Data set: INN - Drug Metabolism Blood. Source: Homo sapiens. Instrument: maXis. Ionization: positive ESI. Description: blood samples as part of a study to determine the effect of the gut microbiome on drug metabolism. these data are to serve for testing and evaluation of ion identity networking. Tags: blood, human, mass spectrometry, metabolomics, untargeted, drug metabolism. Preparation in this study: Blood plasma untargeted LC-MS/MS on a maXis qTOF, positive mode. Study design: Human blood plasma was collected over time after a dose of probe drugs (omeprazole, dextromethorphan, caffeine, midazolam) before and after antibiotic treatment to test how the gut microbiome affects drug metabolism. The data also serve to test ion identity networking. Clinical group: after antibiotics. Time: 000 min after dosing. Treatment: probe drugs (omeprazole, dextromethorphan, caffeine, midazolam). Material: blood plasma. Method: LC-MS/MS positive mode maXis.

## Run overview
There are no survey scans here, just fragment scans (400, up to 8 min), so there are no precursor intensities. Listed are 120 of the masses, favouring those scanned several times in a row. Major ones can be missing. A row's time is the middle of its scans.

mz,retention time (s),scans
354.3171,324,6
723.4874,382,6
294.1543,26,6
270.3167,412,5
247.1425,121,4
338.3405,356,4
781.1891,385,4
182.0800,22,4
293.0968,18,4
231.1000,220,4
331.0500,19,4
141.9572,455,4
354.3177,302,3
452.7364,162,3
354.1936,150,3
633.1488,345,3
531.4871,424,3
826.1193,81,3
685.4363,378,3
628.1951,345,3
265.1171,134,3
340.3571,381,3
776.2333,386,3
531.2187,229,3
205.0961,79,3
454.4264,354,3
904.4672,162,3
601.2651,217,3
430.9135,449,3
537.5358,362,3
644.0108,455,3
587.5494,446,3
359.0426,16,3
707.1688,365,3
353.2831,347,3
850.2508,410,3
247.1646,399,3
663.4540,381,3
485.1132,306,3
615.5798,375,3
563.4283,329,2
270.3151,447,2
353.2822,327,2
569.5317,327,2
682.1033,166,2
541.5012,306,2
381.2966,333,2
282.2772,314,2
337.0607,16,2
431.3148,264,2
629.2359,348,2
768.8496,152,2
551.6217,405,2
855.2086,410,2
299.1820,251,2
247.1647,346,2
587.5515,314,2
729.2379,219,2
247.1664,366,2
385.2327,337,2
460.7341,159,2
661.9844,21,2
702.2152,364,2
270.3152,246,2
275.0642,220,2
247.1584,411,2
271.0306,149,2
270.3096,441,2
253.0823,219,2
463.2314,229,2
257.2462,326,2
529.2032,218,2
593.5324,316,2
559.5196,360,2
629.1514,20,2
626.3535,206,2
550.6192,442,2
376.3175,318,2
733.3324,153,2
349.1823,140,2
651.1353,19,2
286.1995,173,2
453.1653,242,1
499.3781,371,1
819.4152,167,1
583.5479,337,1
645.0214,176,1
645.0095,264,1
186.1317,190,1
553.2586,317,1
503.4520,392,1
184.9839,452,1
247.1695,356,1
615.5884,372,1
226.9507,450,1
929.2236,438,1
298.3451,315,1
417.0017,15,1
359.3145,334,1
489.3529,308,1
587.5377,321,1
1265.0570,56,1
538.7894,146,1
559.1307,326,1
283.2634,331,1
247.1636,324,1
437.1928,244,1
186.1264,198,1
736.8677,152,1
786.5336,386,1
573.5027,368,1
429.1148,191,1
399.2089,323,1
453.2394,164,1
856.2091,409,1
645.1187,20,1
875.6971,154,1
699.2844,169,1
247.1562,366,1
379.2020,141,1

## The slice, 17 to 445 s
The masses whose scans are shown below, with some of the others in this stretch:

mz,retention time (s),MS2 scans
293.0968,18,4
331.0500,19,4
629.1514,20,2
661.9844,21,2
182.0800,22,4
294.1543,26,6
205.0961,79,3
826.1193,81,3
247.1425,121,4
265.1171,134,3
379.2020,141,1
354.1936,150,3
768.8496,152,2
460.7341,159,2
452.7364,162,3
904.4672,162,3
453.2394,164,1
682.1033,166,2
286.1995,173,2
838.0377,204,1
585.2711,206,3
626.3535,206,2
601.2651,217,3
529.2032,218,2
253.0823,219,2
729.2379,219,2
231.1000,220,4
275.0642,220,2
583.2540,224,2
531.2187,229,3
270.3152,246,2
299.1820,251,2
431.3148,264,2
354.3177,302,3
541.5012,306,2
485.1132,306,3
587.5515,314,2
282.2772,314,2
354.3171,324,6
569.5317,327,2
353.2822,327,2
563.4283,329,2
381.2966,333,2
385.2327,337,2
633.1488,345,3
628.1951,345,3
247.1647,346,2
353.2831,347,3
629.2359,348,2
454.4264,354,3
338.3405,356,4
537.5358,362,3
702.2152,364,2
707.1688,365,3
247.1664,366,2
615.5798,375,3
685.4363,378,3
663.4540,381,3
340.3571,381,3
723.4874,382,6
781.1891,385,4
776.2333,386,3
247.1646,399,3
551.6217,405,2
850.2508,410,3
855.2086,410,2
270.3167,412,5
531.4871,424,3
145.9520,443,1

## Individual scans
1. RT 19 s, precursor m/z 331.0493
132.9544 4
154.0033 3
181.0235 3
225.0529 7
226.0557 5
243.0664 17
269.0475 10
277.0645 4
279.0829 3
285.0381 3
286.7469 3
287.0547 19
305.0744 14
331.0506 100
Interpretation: Best ion formula, uncertain: C16H12ClN2O4+.

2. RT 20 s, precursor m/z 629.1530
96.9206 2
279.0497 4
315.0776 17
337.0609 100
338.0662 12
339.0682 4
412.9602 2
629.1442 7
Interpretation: Ranked ion formulas (unconfirmed): C30H29O15+ 0.26. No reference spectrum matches.

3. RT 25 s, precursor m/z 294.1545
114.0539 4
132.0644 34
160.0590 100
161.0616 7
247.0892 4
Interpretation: Ion C12H24NO7+, likely [M+H]+ of C12H23NO7; structure open. Estimated probability 0.77. Likely class: Carboxylic acids and derivatives.
Assigned peaks:
- 132.0644 = C5H10NO3+
- 160.0590 = C6H10NO4+

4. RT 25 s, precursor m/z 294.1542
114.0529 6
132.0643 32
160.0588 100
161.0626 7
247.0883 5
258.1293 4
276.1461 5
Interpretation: Ion C12H24NO7+, likely [M+H]+ of C12H23NO7; structure open. Estimated probability 0.77. Likely class: Carboxylic acids and derivatives.
Assigned peaks:
- 132.0643 = C5H10NO3+
- 160.0588 = C6H10NO4+
- 276.1461 = C12H22NO6+ (loss of H2O)

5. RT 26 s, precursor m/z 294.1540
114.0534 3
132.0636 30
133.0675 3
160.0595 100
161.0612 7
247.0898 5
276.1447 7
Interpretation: Ion C12H24NO7+, likely [M+H]+ of C12H23NO7; structure open. Estimated probability 0.77.
Assigned peaks:
- 160.0595 = C6H10NO4+
- 276.1447 = C12H22NO6+ (loss of H2O)

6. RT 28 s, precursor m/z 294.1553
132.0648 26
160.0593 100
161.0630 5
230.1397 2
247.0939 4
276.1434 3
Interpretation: Ion C12H24NO7+, likely [M+H]+ of C12H23NO7; structure open. Estimated probability 0.77. Likely class: Carboxylic acids and derivatives.
Assigned peaks:
- 132.0648 = C5H10NO3+
- 160.0593 = C6H10NO4+

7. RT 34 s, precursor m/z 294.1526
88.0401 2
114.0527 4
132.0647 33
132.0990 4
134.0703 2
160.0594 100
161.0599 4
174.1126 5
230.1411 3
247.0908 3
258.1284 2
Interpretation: Ion C12H24NO7+, likely [M+H]+ of C12H23NO7; structure open. Estimated probability 0.76. Likely class: Carboxylic acids and derivatives.
Assigned peaks:
- 132.0647 = C5H10NO3+
- 160.0594 = C6H10NO4+
- 174.1126 = C8H16NO3+

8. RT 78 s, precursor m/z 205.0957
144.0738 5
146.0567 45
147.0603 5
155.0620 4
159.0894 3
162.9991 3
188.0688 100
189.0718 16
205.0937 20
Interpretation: Likely Tryptophan, NC(Cc1c[nH]c2ccccc12)C(=O)O (C11H12N2O2, [M+H]+). Estimated probability 0.86. Likely class: Indoles and derivatives. This scan alone may not settle the call.
Assigned peaks:
- 188.0688 = C11H10NO2+ (loss of NH3)
Structure candidates for C11H12N2O2 [M+H]+, most likely first:
- Tryptophan, NC(Cc1c[nH]c2ccccc12)C(=O)O, p=0.86
- other, p=0.14

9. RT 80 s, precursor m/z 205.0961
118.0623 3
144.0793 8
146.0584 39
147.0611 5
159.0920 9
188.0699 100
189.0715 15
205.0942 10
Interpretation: Likely Tryptophan, NC(Cc1c[nH]c2ccccc12)C(=O)O (C11H12N2O2, [M+H]+). Estimated probability 0.84. Likely class: Indoles and derivatives.
Assigned peaks:
- 144.0793 = C10H10N+ (loss of CH3NO2)
- 146.0584 = C9H8NO+ (loss of C2H5NO)
- 159.0920 = C10H11N2+ tryptophan immonium
- 188.0699 = C11H10NO2+ (loss of NH3)
Structure candidates for C11H12N2O2 [M+H]+, most likely first:
- Tryptophan, NC(Cc1c[nH]c2ccccc12)C(=O)O, p=0.84
- other, p=0.16

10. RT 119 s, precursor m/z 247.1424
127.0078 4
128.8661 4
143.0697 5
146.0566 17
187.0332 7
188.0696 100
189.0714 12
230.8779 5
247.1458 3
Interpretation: The ion is C14H19N2O2+. This scan alone may not settle the call. Estimated probability 0.97.
Assigned peaks:
- 188.0696 = C11H10NO2+ (loss of C3H9N)
- 247.1458 = C14H19N2O2+ (precursor)

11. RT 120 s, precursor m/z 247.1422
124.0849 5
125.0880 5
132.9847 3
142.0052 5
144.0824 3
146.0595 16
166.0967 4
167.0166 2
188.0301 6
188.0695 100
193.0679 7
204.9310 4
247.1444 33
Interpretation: The ion is C14H19N2O2+. This scan alone may not settle the call. Estimated probability 0.97.
Assigned peaks:
- 146.0595 = C9H8NO+
- 188.0695 = C11H10NO2+ (loss of C3H9N)
- 247.1444 = C14H19N2O2+ (precursor)

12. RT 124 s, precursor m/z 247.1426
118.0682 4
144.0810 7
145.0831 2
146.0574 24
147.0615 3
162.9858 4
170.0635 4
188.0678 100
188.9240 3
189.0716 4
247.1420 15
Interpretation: Best ion formula, uncertain: C14H19N2O2+. This scan alone may not settle the call. Some main peaks are unassigned, so the spectrum may be mixed.

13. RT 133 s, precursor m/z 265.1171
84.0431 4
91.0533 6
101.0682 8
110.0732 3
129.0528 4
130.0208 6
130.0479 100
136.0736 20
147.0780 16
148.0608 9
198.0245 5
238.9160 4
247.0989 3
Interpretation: The ion is C13H17N2O4+. This scan alone may not settle the call. Some main peaks are unassigned, so the spectrum may be mixed.

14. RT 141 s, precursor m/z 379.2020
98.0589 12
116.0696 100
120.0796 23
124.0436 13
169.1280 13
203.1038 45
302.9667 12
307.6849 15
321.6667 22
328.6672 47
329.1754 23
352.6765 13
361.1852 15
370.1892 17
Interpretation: Best ion formula, uncertain: C23H27N2O3+. Some main peaks are unassigned, so the spectrum may be mixed.

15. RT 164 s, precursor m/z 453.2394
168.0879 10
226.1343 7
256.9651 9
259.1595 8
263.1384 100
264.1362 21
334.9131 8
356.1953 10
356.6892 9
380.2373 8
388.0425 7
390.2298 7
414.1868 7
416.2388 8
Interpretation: Ranked ion formulas (unconfirmed): C26H33N2O5+ 0.09. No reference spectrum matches.

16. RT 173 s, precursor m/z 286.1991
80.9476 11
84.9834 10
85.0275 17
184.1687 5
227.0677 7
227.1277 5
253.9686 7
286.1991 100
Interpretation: The ion is C15H28NO4+. This scan alone may not settle the call.

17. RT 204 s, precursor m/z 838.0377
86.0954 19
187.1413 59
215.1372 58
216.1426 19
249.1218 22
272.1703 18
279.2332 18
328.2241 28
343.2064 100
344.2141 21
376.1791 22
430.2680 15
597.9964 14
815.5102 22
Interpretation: By mass alone: 86.0954 C5H12N+. Possible markers: 86.0954 (leucine or isoleucine immonium). No confident formula. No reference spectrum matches.

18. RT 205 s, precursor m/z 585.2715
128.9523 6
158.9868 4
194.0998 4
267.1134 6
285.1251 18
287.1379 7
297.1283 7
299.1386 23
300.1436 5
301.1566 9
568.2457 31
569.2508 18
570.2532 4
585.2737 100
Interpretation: Best ion formula, uncertain: C33H37N4O6+. Estimated probability 0.64. Likely class: Tetrapyrroles and derivatives.
Assigned peaks:
- 267.1134 = C16H15N2O2+
- 297.1283 = C22H17O+
- 568.2457 = C33H34N3O6+ (loss of NH3)
- 585.2737 = C33H37N4O6+ (precursor)

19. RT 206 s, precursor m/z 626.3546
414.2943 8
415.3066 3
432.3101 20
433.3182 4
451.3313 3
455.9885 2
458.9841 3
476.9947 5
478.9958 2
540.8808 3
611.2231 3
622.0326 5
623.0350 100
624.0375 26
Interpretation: Best ion formula, uncertain: C32H52NO11+. Some main peaks are unassigned, so the spectrum may be mixed.

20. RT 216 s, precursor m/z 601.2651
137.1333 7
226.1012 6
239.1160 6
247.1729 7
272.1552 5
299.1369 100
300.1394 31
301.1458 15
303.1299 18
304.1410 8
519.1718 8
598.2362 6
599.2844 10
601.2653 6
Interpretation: Best ion formula, uncertain: C33H37N4O7+. This scan alone may not settle the call. Estimated probability 0.78.
Assigned peaks:
- 137.1333 = C10H17+
- 226.1012 = C6H16N3O6+
- 303.1299 = C11H19N4O6+
- 601.2653 = C33H37N4O7+ (precursor)

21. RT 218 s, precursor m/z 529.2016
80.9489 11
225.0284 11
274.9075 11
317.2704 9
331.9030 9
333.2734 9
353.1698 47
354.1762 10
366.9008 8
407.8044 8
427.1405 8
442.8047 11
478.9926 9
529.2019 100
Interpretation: Best ion formula, uncertain: C26H34NaO10+. This scan alone may not settle the call.

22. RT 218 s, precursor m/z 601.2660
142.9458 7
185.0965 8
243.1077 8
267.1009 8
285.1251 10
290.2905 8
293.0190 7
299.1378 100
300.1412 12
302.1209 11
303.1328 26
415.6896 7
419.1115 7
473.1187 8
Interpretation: Best ion formula, uncertain: C33H37N4O7+. Estimated probability 0.79.
Assigned peaks:
- 185.0965 = C13H13O+
- 243.1077 = C9H15N4O4+
- 267.1009 = C17H15O3+
- 419.1115 = C24H19O7+

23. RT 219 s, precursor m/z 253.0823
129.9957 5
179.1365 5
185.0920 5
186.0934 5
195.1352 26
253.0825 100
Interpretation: The ion is C14H14NaO3+. This ion alone may not settle the call.

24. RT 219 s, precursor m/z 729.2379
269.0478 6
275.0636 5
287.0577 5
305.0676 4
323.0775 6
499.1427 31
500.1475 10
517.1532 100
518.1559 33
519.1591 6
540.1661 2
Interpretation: Ranked ion formulas (unconfirmed): C36H41O16+ 0.28. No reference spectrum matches.

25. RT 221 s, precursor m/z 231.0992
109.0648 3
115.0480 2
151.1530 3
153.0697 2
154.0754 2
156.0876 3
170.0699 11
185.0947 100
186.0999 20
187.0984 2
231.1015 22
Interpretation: Ion C14H15O3+, likely [M+H]+ of C14H14O3; structure open. This scan alone may not settle the call. Estimated probability 0.88.
Assigned peaks:
- 185.0947 = C13H13O+ (loss of CH2O2)
- 231.1015 = C14H15O3+ (precursor)

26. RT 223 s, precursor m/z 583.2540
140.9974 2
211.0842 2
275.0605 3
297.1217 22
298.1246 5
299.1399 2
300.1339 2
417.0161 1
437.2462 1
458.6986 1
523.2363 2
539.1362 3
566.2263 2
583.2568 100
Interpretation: Best ion formula, uncertain: C33H35N4O6+. Estimated probability 0.66.
Assigned peaks:
- 300.1339 = C16H18N3O3+
- 523.2363 = C31H31N4O4+ (loss of C2H4O2)
- 566.2263 = C33H32N3O6+ (loss of NH3)
- 583.2568 = C33H35N4O6+ (precursor)

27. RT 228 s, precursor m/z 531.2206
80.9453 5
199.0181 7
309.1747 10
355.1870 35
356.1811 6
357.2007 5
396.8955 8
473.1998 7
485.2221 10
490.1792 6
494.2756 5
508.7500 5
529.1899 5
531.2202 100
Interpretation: Best ion formula, uncertain: C26H36NaO10+.

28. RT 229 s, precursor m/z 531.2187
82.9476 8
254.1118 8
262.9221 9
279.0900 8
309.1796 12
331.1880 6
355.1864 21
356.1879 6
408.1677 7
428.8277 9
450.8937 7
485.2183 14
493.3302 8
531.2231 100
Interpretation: The ion is C26H36NaO10+. This scan alone may not settle the call.

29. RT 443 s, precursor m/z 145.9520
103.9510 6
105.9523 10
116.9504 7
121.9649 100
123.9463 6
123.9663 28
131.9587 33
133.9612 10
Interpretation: Likely inorganic or metal-containing ion. Estimated probability 0.80.

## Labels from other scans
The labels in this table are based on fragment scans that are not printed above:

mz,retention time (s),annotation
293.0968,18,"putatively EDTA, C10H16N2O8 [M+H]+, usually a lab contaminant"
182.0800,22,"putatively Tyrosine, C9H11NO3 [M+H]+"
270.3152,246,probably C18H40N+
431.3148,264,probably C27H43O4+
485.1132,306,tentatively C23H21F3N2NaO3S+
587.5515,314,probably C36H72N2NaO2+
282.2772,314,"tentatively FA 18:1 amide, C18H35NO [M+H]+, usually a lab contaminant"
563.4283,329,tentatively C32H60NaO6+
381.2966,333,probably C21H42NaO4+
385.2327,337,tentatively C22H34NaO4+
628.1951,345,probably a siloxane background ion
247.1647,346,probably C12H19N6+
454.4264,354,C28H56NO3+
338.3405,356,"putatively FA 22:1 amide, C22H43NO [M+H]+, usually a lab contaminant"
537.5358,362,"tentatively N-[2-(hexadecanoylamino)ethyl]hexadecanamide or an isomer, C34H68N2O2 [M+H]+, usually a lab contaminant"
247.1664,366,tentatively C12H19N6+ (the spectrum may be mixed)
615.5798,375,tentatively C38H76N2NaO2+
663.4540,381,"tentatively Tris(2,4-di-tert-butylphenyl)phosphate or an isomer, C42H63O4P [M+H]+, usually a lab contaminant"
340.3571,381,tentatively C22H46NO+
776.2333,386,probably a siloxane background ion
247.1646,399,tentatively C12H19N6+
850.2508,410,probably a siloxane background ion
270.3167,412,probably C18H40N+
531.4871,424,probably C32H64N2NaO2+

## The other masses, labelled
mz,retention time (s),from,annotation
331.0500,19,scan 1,tentatively C16H12ClN2O4+
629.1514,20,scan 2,unassigned
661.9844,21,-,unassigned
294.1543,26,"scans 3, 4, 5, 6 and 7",probably C12H23NO7 [M+H]+
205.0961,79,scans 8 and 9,"likely Tryptophan, C11H12N2O2 [M+H]+"
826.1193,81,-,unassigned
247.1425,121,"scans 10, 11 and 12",probably C14H19N2O2+
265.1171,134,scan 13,probably C13H17N2O4+ (the spectrum may be mixed)
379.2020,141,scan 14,tentatively C23H27N2O3+ (the spectrum may be mixed)
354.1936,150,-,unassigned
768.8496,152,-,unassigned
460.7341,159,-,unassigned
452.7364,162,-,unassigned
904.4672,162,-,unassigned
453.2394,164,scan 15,unassigned
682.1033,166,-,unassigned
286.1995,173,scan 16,probably C15H28NO4+
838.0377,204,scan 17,unassigned
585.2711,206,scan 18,tentatively C33H37N4O6+
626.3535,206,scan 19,tentatively C32H52NO11+ (the spectrum may be mixed)
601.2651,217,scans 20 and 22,tentatively C33H37N4O7+
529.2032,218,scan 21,tentatively C26H34NaO10+
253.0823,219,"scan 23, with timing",probably [M+Na]+ of the molecule that gives 231.1000 (C14H14O3)
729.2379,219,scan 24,unassigned
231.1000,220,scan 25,probably C14H14O3 [M+H]+
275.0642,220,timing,probably [M+2Na-H]+ of the molecule that gives 231.1000 (C14H14O3)
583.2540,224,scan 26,tentatively C33H35N4O6+
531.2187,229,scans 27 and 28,tentatively C26H36NaO10+
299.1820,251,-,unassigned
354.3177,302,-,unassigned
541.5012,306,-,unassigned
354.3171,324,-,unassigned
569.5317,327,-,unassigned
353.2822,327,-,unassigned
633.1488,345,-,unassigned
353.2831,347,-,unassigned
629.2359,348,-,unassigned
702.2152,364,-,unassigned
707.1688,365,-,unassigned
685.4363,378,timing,"probably [M+Na]+ of the molecule that gives 663.4540 (tentatively Tris(2,4-di-tert-butylphenyl)phosphate or an isomer), usually a lab contaminant"
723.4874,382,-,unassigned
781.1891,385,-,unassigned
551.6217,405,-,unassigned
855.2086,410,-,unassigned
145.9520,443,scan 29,probably an inorganic or metal-containing ion

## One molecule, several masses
- At 220 s, 3 masses probably come from one molecule, C14H14O3: 231.1000 [M+H]+, 253.0823 [M+Na]+ and 275.0642 [M+2Na-H]+.
- At 381 s, 2 masses probably come from one molecule, tentatively Tris(2,4-di-tert-butylphenyl)phosphate or an isomer (C42H63O4P), usually a lab contaminant: 663.4540 [M+H]+ and 685.4363 [M+Na]+.